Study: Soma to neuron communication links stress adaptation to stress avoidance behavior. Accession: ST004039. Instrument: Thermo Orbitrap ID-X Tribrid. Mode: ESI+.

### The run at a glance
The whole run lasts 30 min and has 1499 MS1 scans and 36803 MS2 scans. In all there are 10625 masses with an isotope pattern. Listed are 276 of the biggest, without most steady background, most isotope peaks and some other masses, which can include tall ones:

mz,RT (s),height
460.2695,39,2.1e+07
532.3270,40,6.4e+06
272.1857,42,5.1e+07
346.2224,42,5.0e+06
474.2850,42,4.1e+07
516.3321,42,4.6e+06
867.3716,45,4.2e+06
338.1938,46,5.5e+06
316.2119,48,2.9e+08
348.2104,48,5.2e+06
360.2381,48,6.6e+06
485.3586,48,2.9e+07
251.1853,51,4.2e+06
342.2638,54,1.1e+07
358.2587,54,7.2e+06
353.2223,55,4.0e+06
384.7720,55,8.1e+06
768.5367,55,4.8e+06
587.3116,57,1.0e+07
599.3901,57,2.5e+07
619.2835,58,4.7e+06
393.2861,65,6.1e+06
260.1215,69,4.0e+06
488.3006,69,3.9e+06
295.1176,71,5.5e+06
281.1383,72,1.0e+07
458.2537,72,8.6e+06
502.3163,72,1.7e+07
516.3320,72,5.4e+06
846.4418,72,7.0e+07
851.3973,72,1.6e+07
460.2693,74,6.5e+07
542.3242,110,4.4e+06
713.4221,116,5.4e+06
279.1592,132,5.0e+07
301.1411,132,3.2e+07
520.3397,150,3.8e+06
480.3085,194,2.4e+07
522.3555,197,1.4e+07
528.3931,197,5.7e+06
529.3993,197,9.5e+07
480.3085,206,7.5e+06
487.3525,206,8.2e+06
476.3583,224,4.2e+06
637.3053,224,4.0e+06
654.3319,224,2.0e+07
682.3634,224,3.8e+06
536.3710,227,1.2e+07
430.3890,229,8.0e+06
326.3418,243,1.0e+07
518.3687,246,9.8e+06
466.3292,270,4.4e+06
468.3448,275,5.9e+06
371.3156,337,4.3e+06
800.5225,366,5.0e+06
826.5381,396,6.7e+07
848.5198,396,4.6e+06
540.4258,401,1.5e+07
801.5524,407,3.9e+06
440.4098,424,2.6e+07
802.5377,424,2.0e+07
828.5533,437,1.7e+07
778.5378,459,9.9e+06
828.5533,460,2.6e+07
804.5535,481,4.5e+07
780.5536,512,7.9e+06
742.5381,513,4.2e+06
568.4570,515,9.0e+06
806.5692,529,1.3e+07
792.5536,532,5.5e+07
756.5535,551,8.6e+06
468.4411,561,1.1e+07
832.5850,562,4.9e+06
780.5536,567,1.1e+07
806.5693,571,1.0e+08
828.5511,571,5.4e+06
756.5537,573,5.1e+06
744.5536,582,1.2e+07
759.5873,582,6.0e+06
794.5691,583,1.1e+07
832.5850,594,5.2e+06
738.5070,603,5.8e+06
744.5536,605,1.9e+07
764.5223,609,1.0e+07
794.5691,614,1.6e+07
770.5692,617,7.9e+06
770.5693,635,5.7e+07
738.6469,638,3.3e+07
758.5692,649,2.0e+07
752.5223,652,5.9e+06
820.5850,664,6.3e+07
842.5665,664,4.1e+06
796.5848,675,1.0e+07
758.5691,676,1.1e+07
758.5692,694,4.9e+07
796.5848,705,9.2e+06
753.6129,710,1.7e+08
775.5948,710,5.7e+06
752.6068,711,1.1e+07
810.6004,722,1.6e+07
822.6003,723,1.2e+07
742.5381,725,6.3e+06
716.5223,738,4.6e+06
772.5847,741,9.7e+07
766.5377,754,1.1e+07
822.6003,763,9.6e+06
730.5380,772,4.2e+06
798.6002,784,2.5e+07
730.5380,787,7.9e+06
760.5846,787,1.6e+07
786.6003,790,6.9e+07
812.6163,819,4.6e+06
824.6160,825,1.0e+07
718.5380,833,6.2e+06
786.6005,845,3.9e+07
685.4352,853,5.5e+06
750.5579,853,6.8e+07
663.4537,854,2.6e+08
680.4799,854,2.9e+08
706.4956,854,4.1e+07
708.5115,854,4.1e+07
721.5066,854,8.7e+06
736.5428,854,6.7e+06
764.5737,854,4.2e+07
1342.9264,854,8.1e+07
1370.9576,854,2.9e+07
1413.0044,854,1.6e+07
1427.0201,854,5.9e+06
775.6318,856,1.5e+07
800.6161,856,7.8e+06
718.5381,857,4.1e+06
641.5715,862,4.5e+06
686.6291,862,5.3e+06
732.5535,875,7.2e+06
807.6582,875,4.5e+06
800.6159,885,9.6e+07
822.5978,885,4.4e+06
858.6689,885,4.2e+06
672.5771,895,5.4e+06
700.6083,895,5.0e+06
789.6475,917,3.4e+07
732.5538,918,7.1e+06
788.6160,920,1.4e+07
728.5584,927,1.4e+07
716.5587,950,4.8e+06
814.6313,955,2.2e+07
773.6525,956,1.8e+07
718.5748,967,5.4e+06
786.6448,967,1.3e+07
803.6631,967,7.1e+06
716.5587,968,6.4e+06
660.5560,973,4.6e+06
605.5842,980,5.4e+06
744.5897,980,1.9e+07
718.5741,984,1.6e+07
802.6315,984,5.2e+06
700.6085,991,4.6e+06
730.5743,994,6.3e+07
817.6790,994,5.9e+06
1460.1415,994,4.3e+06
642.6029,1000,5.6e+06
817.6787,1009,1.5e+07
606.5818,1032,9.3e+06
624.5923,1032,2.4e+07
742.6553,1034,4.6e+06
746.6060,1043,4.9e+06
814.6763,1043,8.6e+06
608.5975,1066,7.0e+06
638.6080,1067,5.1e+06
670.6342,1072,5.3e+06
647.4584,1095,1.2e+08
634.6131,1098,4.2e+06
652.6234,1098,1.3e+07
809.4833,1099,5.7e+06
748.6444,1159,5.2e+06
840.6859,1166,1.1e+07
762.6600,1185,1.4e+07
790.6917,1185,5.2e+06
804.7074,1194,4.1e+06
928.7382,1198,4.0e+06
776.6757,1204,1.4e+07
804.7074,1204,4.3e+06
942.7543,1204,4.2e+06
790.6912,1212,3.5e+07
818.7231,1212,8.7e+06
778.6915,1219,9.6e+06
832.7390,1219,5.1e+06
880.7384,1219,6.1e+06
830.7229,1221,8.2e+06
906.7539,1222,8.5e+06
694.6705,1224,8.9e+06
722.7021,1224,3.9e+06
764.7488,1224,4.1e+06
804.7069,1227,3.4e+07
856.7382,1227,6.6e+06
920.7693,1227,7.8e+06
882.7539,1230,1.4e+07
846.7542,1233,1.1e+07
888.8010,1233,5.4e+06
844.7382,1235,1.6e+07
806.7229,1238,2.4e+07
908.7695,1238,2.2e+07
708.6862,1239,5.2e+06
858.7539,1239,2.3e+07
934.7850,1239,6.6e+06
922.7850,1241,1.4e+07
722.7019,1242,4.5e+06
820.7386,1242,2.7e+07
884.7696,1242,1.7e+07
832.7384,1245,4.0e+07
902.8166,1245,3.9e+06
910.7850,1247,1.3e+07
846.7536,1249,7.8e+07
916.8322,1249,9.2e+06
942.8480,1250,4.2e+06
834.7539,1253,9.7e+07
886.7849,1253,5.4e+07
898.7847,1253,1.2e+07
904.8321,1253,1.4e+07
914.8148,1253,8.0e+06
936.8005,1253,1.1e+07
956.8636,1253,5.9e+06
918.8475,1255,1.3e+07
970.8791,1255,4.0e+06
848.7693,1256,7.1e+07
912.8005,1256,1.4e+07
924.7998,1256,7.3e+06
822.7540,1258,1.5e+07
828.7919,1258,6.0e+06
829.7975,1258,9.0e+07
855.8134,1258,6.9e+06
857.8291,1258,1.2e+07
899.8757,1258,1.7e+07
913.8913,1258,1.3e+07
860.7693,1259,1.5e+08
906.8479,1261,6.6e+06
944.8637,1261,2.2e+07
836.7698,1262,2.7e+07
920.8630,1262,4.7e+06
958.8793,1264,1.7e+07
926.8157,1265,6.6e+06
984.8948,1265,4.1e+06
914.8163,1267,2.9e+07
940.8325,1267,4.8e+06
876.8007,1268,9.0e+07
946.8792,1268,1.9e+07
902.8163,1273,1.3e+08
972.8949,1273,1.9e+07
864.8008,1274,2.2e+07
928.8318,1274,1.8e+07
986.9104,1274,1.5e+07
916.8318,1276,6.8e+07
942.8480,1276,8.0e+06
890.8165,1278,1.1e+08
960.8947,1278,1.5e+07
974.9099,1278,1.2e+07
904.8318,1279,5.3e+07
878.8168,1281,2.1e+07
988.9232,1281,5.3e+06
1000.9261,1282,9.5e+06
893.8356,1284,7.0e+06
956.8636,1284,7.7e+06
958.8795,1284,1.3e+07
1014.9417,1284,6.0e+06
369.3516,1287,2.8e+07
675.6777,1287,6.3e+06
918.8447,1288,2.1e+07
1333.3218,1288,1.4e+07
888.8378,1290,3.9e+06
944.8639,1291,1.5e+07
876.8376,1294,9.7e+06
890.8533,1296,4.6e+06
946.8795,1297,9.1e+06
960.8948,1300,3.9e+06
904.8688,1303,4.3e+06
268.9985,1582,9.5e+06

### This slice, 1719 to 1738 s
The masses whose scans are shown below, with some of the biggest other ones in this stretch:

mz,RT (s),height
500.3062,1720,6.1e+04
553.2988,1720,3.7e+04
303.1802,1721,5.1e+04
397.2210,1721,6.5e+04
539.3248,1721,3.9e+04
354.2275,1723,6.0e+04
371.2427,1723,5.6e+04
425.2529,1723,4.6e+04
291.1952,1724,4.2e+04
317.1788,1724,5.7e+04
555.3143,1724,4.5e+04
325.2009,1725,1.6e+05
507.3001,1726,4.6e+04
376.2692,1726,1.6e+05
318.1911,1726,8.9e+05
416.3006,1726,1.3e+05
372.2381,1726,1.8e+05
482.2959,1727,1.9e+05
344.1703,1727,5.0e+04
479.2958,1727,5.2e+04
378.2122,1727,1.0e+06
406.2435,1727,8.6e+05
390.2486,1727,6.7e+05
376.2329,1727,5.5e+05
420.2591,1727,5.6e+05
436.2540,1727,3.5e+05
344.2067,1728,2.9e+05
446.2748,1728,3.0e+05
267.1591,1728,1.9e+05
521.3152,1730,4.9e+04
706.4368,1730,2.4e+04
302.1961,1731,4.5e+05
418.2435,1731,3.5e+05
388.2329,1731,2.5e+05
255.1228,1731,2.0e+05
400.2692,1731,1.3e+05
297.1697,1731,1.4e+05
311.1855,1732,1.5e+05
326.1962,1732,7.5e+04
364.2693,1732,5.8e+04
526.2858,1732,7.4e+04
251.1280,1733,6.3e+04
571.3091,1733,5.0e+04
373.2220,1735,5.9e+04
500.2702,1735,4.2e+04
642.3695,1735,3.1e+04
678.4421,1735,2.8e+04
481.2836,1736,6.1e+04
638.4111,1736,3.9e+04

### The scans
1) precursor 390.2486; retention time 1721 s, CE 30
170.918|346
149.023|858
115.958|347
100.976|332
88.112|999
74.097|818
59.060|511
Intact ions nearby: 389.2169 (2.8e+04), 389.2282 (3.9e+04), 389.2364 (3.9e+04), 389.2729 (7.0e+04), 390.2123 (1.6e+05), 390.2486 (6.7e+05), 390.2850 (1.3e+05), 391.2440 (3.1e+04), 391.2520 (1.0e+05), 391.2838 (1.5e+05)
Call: Best ion formula, uncertain: C19H36NO7+. A better scan would help confirm this. Estimated probability 0.87.
Peak assignments: 149.023 C8H5O3+; 88.112 C5H14N+; 74.097 C4H12N+

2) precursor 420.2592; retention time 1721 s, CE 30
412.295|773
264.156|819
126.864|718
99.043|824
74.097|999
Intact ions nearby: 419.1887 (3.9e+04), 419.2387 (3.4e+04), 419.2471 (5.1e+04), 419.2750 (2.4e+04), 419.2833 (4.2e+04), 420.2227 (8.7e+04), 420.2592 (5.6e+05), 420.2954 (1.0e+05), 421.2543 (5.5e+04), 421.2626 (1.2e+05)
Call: Best ion formula, uncertain: C20H38NO8+. Estimated probability 0.58.
Peak assignments: 99.043 C5H7O2+; 74.097 C4H12N+

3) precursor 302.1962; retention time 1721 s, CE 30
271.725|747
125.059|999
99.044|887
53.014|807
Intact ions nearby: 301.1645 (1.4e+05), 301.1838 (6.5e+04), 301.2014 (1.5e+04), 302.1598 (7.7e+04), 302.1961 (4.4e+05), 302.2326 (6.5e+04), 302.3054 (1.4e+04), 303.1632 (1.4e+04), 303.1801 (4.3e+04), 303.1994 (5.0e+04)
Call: Best ion formula, uncertain: C15H28NO5+. Estimated probability 0.73.
Peak assignments: 125.059 C7H9O2+; 99.044 C5H7O2+

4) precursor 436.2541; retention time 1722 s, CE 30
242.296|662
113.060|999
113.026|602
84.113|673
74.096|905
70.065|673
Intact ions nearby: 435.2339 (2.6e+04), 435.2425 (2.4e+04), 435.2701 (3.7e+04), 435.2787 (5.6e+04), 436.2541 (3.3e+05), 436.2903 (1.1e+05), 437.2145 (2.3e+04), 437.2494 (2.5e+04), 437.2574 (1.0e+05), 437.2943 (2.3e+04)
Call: Best ion formula, uncertain: C20H38NO9+. This ion alone may not settle the call. Estimated probability 0.64.
Peak assignments: 113.060 C6H9O2+; 74.096 C4H12N+; 70.065 C4H8N+

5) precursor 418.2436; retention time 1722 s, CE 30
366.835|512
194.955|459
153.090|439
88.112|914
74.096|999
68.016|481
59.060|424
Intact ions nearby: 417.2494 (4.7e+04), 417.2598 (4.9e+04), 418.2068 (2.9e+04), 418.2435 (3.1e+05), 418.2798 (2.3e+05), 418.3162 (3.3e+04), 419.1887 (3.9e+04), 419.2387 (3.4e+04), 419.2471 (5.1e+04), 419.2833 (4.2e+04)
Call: Best ion formula, uncertain: C20H36NO8+. A better scan would help confirm this. Estimated probability 0.76. The spectrum may be mixed.
Peak assignments: 153.090 C9H13O2+; 88.112 C5H14N+; 74.096 C4H12N+

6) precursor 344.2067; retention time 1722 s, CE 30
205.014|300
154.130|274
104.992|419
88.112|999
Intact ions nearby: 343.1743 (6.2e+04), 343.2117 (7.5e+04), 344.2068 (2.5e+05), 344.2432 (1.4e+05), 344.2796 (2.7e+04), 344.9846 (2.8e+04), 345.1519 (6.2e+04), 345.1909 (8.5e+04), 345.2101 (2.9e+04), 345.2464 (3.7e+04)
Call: Best ion formula, uncertain: C17H30NO6+. A better scan would help confirm this. Estimated probability 0.88.
Peak assignments: 88.112 C5H14N+

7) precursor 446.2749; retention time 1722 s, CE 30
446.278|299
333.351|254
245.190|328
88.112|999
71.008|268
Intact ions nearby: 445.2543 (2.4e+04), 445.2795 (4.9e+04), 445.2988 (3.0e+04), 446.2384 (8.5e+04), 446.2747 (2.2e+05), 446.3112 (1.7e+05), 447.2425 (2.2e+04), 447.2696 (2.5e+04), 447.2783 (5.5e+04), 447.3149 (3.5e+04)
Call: Best ion formula, uncertain: C22H40NO8+. This ion alone may not settle the call. Estimated probability 0.67. The spectrum may be mixed.
Peak assignments: 446.278 C22H40NO8+ (precursor); 245.190 C17H25O+; 88.112 C5H14N+

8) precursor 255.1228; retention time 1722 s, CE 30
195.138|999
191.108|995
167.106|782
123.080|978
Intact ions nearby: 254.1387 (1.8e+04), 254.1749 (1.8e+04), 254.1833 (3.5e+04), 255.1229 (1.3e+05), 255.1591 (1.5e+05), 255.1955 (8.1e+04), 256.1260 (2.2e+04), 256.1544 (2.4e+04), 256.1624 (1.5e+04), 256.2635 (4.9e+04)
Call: Best ion formula, uncertain: C13H19O5+. A better scan would help confirm this. Estimated probability 0.83. The spectrum may be mixed.
Peak assignments: 167.106 C10H15O2+; 123.080 C8H11O+

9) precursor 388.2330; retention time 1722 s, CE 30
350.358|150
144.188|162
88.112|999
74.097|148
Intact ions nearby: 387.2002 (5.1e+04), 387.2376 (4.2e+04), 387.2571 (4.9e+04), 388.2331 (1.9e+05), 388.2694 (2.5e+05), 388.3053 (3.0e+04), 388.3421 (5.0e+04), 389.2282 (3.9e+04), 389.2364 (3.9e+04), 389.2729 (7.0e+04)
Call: Best ion formula, uncertain: C19H34NO7+. A better scan would help confirm this. Estimated probability 0.83. The spectrum may be mixed.
Peak assignments: 88.112 C5H14N+; 74.097 C4H12N+

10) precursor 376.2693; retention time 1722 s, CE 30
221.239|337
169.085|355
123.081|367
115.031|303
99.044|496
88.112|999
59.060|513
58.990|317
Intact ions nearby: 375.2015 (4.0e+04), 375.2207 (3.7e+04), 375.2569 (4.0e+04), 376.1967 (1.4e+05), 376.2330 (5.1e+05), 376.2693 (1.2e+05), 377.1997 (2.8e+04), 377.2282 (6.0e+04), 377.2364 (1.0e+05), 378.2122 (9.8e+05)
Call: Best ion formula, uncertain: C19H38NO6+. A better scan would help confirm this. Estimated probability 0.70. The spectrum may be mixed.
Peak assignments: 169.085 C9H13O3+; 123.081 C8H11O+; 99.044 C5H7O2+; 88.112 C5H14N+

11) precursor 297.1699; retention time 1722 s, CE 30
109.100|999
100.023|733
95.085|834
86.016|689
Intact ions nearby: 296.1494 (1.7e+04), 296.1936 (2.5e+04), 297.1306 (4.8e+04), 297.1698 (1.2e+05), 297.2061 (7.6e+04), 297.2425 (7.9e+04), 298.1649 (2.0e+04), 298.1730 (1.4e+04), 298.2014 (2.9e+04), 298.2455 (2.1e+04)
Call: Best ion formula, uncertain: C16H25O5+. This ion alone may not settle the call. Estimated probability 0.80. The spectrum may be mixed.
Peak assignments: 109.100 C8H13+; 95.085 C7H11+

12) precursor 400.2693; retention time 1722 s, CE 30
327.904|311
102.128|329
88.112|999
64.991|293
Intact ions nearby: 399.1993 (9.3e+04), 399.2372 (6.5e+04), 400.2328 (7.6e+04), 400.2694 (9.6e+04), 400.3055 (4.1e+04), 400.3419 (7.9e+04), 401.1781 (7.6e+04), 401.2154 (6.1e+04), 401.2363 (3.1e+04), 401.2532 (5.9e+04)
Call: Best ion formula, uncertain: C21H38NO6+. A better scan would help confirm this. Estimated probability 0.71. The spectrum may be mixed.
Peak assignments: 102.128 C6H16N+; 88.112 C5H14N+

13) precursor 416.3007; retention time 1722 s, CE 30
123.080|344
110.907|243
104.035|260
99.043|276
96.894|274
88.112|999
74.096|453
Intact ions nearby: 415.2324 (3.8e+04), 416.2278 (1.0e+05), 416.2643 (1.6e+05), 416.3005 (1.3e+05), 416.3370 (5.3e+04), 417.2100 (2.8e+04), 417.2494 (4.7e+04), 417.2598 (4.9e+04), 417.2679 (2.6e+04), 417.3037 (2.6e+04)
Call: Best ion formula, uncertain: C22H42NO6+. A better scan would help confirm this. Estimated probability 0.83. The spectrum may be mixed.
Peak assignments: 123.080 C8H11O+; 99.043 C5H7O2+; 88.112 C5H14N+; 74.096 C4H12N+

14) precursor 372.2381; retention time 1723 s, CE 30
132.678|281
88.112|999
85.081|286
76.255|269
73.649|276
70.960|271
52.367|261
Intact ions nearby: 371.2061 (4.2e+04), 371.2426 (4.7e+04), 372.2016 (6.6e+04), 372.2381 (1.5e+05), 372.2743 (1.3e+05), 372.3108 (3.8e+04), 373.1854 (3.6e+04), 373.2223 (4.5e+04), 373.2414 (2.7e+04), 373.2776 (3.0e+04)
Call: Best ion formula, uncertain: C19H34NO6+. This ion alone may not settle the call. Some main peaks are unassigned, so the spectrum may be mixed. The spectrum may be mixed.

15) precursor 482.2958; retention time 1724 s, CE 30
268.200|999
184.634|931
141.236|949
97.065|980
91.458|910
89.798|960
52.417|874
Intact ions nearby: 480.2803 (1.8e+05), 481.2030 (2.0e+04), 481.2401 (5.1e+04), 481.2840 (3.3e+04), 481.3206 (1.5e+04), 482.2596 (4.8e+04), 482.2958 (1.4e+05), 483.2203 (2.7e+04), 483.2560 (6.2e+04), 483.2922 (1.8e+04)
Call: Best ion formula, uncertain: C22H44NO10+. This ion alone may not settle the call. Some main peaks are unassigned, so the spectrum may be mixed.

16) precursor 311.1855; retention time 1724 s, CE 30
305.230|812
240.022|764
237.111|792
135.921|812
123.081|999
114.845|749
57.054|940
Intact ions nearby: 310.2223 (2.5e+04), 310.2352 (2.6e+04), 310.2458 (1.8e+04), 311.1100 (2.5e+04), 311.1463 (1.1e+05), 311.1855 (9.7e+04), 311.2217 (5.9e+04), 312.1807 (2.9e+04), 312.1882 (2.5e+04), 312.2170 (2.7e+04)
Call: Best ion formula, uncertain: C17H27O5+. This ion alone may not settle the call. Some main peaks are unassigned, so the spectrum may be mixed. The spectrum may be mixed.

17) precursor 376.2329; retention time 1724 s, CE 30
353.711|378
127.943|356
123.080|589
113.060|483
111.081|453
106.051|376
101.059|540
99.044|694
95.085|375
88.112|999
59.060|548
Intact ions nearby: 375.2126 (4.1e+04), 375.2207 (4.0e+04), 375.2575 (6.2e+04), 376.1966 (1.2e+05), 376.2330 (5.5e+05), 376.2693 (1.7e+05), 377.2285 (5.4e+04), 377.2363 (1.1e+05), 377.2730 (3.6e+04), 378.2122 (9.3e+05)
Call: Best ion formula, uncertain: C18H34NO7+. A better scan would help confirm this. Estimated probability 0.87.
Peak assignments: 123.080 C8H11O+; 113.060 C6H9O2+; 111.081 C7H11O+; 101.059 C5H9O2+; 99.044 C5H7O2+; 95.085 C7H11+; 88.112 C5H14N+

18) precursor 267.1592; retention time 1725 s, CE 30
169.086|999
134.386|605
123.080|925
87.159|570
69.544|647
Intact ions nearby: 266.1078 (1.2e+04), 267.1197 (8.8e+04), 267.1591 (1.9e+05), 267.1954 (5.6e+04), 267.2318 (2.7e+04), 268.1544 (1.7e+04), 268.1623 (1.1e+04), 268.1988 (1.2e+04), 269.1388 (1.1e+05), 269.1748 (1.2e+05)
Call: The ion is C15H23O4+. Estimated probability 0.99.
Peak assignments: 169.086 C9H13O3+; 123.080 C8H11O+

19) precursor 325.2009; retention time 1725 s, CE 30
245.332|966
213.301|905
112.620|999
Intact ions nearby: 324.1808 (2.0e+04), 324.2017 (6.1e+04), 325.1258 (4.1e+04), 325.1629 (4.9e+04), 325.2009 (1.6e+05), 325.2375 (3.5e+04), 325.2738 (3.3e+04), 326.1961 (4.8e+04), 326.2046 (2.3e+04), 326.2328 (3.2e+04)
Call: The ion is C18H29O5+. A better scan would help confirm this. Some main peaks are unassigned, so the spectrum may be mixed. The spectrum may be mixed.

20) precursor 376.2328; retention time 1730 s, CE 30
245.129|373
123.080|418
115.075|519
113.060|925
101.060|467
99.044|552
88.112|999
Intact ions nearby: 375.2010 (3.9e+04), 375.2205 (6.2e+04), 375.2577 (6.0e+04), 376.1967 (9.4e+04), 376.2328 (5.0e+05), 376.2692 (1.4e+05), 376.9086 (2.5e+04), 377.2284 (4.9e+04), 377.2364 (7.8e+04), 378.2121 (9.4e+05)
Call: Best ion formula, uncertain: C18H34NO7+. Estimated probability 0.67.
Peak assignments: 123.080 C8H11O+; 115.075 C6H11O2+; 113.060 C6H9O2+; 101.060 C5H9O2+; 99.044 C5H7O2+; 88.112 C5H14N+

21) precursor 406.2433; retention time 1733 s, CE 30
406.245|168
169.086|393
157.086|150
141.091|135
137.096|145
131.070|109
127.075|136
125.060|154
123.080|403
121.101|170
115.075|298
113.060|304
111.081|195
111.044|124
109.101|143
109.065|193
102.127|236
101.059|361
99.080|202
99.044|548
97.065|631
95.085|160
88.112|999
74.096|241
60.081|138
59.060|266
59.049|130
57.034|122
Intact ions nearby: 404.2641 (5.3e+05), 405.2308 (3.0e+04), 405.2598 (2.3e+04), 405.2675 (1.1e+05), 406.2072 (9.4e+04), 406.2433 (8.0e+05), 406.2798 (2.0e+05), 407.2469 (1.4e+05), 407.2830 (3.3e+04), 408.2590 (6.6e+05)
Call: Best ion formula, uncertain: C19H36NO8+. Estimated probability 0.76.
Peak assignments: 406.245 C19H36NO8+ (precursor); 169.086 C9H13O3+; 157.086 C8H13O3+; 141.091 C8H13O2+; 137.096 C9H13O+; 131.070 C6H11O3+; 127.075 C7H11O2+; 125.060 C7H9O2+; 123.080 C8H11O+; 121.101 C9H13+; 115.075 C6H11O2+; 113.060 C6H9O2+; 111.081 C7H11O+; 111.044 C6H7O2+; 109.101 C8H13+; 109.065 C7H9O+; 101.059 C5H9O2+; 99.080 C6H11O+; 99.044 C5H7O2+; 97.065 C6H9O+; 95.085 C7H11+; 59.049 C3H7O+; 57.034 C3H5O+

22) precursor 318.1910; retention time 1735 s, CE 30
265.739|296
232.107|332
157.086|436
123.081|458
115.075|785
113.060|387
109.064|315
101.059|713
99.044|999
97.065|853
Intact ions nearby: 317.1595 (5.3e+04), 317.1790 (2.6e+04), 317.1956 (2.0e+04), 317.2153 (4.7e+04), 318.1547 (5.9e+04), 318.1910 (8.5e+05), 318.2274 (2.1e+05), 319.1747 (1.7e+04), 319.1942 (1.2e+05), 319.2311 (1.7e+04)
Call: Best ion formula, uncertain: C15H28NO6+. Estimated probability 0.87.
Peak assignments: 157.086 C8H13O3+; 123.081 C8H11O+; 115.075 C6H11O2+; 113.060 C6H9O2+; 109.064 C7H9O+; 101.059 C5H9O2+; 99.044 C5H7O2+; 97.065 C6H9O+

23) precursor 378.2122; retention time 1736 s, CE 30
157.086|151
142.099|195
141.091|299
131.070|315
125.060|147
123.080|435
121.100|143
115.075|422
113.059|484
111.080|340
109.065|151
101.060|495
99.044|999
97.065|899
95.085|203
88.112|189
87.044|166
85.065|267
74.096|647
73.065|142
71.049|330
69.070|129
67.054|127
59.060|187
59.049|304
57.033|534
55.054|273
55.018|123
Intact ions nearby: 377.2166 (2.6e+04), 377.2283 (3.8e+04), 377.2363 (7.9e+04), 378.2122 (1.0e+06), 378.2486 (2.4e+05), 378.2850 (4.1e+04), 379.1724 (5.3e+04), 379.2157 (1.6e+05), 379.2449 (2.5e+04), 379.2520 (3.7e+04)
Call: The ion is C17H32NO8+. Estimated probability 0.91.
Peak assignments: 157.086 C8H13O3+; 141.091 C8H13O2+; 131.070 C6H11O3+; 125.060 C7H9O2+; 123.080 C8H11O+; 121.100 C9H13+; 115.075 C6H11O2+; 113.059 C6H9O2+; 111.080 C7H11O+; 109.065 C7H9O+; 101.060 C5H9O2+; 99.044 C5H7O2+; 97.065 C6H9O+; 95.085 C7H11+; 87.044 C4H7O2+; 85.065 C5H9O+; 73.065 C4H9O+; 71.049 C4H7O+; 69.070 C5H9+; 67.054 C5H7+; 59.049 C3H7O+; 57.033 C3H5O+; 55.054 C4H7+; 55.018 C3H3O+

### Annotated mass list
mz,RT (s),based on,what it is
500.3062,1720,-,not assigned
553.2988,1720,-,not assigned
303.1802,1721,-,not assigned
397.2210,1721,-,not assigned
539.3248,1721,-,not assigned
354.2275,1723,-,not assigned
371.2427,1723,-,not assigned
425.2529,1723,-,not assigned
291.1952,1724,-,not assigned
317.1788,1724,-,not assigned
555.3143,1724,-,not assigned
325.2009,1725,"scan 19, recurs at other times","probably C18H29O5+ (the spectrum may be mixed) (perhaps background, or a peak's tail)"
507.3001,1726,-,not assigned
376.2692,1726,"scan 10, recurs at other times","tentatively C19H38NO6+ (the spectrum may be mixed) (perhaps background, or a peak's tail)"
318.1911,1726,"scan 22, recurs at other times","tentatively C15H28NO6+ (perhaps background, or a peak's tail)"
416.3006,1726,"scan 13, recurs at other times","tentatively C22H42NO6+ (the spectrum may be mixed) (perhaps background, or a peak's tail)"
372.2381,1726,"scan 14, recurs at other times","tentatively C19H34NO6+ (the spectrum may be mixed) (perhaps background, or a peak's tail)"
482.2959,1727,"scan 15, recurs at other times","tentatively C22H44NO10+ (the spectrum may be mixed) (perhaps background, or a peak's tail)"
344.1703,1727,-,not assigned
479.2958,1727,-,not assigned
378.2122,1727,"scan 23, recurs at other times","C17H32NO8+ (perhaps background, or a peak's tail)"
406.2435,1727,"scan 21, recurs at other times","tentatively C19H36NO8+ (perhaps background, or a peak's tail)"
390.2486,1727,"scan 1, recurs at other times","tentatively C19H36NO7+ (perhaps background, or a peak's tail)"
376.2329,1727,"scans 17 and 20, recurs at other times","tentatively C18H34NO7+ (perhaps background, or a peak's tail)"
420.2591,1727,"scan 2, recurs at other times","tentatively C20H38NO8+ (perhaps background, or a peak's tail)"
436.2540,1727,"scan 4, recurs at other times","tentatively C20H38NO9+ (perhaps background, or a peak's tail)"
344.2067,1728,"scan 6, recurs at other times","tentatively C17H30NO6+ (perhaps background, or a peak's tail)"
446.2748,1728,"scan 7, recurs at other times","tentatively C22H40NO8+ (the spectrum may be mixed) (perhaps background, or a peak's tail)"
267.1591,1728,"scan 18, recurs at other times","C15H23O4+ (perhaps background, or a peak's tail)"
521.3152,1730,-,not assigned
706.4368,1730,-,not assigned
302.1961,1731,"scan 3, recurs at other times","tentatively C15H28NO5+ (perhaps background, or a peak's tail)"
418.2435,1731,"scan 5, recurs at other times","tentatively C20H36NO8+ (the spectrum may be mixed) (perhaps background, or a peak's tail)"
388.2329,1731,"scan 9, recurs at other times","tentatively C19H34NO7+ (the spectrum may be mixed) (perhaps background, or a peak's tail)"
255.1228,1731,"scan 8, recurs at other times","tentatively C13H19O5+ (the spectrum may be mixed) (perhaps background, or a peak's tail)"
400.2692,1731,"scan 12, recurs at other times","tentatively C21H38NO6+ (the spectrum may be mixed) (perhaps background, or a peak's tail)"
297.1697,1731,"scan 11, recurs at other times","tentatively C16H25O5+ (the spectrum may be mixed) (perhaps background, or a peak's tail)"
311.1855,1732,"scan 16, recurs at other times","tentatively C17H27O5+ (the spectrum may be mixed) (perhaps background, or a peak's tail)"
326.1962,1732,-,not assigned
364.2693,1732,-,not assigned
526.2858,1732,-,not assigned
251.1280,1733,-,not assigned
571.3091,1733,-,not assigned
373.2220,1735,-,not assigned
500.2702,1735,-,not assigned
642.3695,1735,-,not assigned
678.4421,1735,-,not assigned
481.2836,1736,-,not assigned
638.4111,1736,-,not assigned